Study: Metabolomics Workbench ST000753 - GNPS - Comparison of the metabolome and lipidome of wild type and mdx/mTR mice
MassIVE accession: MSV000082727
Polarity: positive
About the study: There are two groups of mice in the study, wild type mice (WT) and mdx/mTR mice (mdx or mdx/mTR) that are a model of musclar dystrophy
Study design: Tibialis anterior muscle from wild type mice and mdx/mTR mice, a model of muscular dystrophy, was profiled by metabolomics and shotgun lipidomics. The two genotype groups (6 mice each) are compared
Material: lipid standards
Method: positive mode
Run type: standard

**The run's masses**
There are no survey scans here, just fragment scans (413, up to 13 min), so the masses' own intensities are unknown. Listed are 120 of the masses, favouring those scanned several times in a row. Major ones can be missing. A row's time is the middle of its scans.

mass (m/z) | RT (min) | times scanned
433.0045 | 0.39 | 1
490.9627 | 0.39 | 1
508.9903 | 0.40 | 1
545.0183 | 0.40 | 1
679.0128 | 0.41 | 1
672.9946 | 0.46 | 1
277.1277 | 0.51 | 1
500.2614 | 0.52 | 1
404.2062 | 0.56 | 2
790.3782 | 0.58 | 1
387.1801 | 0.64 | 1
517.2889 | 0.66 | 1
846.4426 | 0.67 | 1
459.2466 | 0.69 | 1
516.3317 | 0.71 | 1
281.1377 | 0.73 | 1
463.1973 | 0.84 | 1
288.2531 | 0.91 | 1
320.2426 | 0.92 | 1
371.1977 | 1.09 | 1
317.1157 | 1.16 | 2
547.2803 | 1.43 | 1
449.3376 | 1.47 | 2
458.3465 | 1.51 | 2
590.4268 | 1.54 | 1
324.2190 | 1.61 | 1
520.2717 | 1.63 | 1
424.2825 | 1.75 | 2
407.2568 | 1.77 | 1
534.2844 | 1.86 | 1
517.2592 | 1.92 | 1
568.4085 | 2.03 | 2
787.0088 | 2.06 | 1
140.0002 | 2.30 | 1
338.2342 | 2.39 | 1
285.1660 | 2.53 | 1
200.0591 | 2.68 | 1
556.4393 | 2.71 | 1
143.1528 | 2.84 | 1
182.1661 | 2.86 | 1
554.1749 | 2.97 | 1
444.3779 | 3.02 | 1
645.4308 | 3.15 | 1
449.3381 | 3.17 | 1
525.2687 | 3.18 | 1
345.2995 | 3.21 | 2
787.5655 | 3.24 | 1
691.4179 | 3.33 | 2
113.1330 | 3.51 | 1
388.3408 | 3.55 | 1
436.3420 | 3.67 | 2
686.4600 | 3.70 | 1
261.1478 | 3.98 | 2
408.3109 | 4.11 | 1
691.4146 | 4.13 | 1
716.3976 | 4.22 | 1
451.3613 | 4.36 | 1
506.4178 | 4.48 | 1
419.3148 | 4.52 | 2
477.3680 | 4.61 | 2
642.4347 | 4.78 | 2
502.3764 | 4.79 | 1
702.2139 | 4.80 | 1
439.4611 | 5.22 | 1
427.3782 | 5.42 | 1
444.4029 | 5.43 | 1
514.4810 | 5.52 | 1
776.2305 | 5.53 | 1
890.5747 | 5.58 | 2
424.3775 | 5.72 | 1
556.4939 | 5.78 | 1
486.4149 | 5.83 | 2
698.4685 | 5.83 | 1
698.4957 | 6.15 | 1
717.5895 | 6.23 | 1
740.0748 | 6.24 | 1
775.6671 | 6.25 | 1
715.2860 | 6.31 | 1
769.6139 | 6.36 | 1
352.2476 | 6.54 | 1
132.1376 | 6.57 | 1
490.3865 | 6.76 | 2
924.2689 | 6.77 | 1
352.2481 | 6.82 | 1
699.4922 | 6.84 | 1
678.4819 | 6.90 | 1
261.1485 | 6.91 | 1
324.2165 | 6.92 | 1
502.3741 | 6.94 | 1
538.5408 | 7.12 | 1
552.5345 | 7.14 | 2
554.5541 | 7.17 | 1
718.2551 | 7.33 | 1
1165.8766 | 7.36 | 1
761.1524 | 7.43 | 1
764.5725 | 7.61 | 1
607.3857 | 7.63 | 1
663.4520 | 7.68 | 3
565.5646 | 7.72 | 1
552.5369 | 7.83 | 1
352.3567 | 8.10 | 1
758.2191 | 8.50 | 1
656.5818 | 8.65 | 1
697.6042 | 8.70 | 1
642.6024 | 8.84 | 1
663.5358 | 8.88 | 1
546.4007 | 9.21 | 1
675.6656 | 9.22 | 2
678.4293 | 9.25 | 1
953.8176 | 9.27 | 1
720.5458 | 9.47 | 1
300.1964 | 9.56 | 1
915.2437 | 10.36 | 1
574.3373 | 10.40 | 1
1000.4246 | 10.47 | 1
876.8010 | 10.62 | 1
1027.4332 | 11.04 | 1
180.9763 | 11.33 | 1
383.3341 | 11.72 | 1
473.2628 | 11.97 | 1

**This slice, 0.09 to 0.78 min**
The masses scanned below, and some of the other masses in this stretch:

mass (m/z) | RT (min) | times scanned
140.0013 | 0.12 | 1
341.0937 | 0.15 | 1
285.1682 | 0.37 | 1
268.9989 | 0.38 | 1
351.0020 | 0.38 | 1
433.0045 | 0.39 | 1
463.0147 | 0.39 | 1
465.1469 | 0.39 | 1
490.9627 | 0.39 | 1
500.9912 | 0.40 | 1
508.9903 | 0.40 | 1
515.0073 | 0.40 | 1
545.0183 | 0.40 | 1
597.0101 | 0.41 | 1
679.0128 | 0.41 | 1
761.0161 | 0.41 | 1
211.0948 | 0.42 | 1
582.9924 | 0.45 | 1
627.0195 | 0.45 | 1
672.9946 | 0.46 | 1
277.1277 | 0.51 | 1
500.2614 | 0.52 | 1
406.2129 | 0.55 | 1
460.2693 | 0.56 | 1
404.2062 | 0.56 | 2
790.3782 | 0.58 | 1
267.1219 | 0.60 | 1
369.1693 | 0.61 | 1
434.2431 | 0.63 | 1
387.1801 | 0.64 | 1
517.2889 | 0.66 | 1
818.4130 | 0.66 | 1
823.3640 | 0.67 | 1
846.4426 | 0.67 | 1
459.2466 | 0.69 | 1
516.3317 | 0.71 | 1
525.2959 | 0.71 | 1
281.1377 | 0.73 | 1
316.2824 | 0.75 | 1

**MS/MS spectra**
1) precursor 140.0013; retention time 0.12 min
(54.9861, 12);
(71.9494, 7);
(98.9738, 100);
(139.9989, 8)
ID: Reads as inorganic or metal-containing ion.

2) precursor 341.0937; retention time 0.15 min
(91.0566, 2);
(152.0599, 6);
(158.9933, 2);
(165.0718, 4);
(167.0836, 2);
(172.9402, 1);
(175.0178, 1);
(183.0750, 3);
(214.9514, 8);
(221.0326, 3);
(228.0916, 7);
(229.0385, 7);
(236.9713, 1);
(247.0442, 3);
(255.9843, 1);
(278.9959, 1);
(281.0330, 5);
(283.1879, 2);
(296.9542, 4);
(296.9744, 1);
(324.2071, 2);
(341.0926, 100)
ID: C19H18O4P+; most likely C19H17O4P as [M+H]+. No structure assigned.

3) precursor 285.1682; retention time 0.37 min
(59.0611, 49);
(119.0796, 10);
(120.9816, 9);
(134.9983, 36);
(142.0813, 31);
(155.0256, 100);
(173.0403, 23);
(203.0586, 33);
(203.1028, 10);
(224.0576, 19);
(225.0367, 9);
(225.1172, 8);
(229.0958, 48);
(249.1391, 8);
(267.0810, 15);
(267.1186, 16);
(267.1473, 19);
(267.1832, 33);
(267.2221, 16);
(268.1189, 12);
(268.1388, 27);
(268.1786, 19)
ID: By mass alone: 59.0611 C2H7N2+.

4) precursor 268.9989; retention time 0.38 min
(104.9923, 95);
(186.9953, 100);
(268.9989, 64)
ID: Reads as salt cluster ion (C6H9O6Na4+).

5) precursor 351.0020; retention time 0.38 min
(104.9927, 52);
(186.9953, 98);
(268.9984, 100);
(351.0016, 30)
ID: Reads as salt cluster ion (C8H12O8Na5+).

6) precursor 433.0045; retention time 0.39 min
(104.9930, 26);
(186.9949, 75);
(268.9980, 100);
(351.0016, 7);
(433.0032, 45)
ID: Reads as salt cluster ion (C10H15O10Na6+).

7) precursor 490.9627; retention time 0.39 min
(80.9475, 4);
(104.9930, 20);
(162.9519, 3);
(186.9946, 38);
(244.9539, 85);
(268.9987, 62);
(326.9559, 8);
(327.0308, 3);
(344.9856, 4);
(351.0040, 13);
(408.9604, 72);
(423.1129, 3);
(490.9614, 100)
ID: Reads as salt cluster ion (C10H15O10ClNa7+).

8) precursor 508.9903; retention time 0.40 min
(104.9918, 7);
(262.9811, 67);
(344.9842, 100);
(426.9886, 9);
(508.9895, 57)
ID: Reads as inorganic or metal-containing ion.

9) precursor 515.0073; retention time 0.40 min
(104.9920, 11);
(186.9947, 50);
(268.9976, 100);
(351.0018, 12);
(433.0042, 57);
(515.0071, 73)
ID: Reads as salt cluster ion (C12H18O12Na7+).

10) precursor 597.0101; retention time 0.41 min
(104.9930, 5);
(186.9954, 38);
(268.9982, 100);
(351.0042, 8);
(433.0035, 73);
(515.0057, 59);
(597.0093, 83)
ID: Reads as salt cluster ion (C14H21O14Na8+).

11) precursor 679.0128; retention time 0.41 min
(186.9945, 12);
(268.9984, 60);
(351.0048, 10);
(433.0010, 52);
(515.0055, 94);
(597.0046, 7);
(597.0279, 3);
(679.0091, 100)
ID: Reads as salt cluster ion (C16H24O16Na9+).

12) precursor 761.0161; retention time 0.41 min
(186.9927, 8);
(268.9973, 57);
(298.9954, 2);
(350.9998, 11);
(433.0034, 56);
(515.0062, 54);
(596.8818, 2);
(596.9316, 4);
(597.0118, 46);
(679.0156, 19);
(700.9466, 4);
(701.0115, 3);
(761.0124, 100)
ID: Reads as salt cluster ion (C18H27O18Na10+).

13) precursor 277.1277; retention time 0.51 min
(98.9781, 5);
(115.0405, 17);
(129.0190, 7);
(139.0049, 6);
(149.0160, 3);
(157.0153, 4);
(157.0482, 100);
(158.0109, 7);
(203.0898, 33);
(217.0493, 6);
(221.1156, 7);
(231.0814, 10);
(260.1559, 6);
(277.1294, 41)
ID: The ion is C12H21O7+. This scan alone may not settle the call.

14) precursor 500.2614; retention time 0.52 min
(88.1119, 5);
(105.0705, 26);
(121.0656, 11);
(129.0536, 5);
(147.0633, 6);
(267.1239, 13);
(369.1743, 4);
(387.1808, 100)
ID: By mass alone: 121.0656 C8H9O+, 105.0705 C8H9+.

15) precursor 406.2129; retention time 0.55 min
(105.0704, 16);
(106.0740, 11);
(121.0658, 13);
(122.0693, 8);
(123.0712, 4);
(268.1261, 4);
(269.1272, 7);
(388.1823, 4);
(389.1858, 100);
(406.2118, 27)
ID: Tentative composition C22H30NO6+. What was isolated is the M+2 isotope of that ion.

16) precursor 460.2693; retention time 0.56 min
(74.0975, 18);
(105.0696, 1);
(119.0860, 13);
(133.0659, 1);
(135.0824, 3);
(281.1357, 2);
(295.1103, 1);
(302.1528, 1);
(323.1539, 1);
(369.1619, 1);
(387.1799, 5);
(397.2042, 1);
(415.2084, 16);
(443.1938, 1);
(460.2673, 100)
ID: By mass alone: 119.0860 C9H11+, 105.0696 C8H9+, 74.0975 C4H12N+.

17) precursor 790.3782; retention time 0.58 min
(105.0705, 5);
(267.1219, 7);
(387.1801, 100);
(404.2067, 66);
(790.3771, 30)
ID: C44H56NO12+; most likely C22H26O6 as [2M+NH4]+. No structure assigned. This ion alone may not settle the call.
Fragment ions:
- 790.3771 = C44H56NO12+ (precursor)
- 404.2067 = C22H30NO6+
- 387.1801 = C22H27O6+
- 267.1219 = C14H19O5+
- 105.0705 = C8H9+

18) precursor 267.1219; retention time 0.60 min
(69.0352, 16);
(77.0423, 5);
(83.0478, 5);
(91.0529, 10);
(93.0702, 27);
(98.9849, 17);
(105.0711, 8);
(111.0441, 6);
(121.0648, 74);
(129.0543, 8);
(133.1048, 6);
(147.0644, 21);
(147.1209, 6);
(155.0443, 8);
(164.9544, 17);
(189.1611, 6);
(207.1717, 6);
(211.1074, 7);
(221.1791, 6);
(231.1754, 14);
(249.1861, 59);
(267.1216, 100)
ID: Precursor loses C6H10O4 to 121.0648. By mass alone: 93.0702 C7H9+.

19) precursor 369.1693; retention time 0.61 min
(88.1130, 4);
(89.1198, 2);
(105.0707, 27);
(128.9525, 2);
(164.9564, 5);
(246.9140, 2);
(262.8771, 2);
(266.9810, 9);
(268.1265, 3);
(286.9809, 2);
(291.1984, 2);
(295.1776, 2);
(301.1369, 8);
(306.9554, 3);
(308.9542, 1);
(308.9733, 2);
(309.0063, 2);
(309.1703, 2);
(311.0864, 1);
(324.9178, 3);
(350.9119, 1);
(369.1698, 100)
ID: Elutes with scan 17, and together they fit one molecule, C22H26O6, as [2M+NH4]+ there and [M+H-H2O]+ here. That would make the ion C22H25O5+.

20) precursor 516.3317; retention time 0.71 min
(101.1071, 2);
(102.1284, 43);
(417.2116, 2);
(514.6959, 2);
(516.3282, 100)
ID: Ranked ion formulas (unconfirmed): C30H46NO6+, score 0.33. By mass alone: 102.1284 C6H16N+.

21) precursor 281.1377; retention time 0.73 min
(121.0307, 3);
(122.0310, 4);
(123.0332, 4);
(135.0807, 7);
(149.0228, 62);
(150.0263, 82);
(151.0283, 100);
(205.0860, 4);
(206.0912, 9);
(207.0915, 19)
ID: Tentative composition C15H21O5+. Some main peaks are unassigned, so the spectrum may be mixed.

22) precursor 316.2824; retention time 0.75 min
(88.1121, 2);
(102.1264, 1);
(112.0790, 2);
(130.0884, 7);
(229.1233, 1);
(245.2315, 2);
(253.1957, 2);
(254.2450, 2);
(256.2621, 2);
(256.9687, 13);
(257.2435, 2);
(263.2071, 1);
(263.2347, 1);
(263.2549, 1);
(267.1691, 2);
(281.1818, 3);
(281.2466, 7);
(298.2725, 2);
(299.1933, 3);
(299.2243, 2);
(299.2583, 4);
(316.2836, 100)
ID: Precursor loses H2O to 298.2725, H2O + NH3 to 281.2466, C2H4O2 to 256.2621. By mass alone: 88.1121 C5H14N+.

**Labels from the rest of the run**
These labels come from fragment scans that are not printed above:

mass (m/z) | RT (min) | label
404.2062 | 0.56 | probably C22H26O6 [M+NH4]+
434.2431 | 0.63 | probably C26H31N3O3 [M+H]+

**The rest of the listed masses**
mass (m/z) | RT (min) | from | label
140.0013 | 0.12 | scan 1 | probably an inorganic or metal-containing ion
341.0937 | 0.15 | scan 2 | probably C19H17O4P [M+H]+
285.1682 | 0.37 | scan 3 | unknown
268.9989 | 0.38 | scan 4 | probably a salt cluster ion
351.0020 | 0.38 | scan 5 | probably a salt cluster ion
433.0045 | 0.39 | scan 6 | probably a salt cluster ion
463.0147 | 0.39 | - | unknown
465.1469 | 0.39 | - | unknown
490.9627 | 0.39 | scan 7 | probably a salt cluster ion
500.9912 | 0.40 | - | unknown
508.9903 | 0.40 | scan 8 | probably an inorganic or metal-containing ion
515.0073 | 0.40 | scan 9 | probably a salt cluster ion
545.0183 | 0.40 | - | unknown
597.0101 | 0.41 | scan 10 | probably a salt cluster ion
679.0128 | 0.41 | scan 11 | probably a salt cluster ion
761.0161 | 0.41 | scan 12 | probably a salt cluster ion
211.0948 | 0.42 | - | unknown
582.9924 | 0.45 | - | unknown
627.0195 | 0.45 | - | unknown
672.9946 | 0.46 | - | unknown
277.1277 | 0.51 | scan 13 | probably C12H21O7+
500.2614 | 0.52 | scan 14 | unknown
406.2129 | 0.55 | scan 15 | perhaps an isotope peak of C22H30NO6+
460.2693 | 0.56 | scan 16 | unknown
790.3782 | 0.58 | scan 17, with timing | probably [2M+NH4]+ of the molecule that gives 404.2062 (C22H26O6)
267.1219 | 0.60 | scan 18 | unknown
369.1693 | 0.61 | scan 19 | tentatively C22H25O5+
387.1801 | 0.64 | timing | probably [M+H]+ of the molecule that gives 404.2062 (C22H26O6)
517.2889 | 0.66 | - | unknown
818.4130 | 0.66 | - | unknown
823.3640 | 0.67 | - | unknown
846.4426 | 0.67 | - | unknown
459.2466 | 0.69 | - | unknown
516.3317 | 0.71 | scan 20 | unknown
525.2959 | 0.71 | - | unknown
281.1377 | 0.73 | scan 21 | tentatively C15H21O5+ (the spectrum may be mixed)
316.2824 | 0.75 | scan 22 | unknown

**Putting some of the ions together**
- At 0.56 min, 3 masses probably come from one molecule, C22H26O6: 404.2062 [M+NH4]+, 387.1801 [M+H]+ and 790.3782 [2M+NH4]+.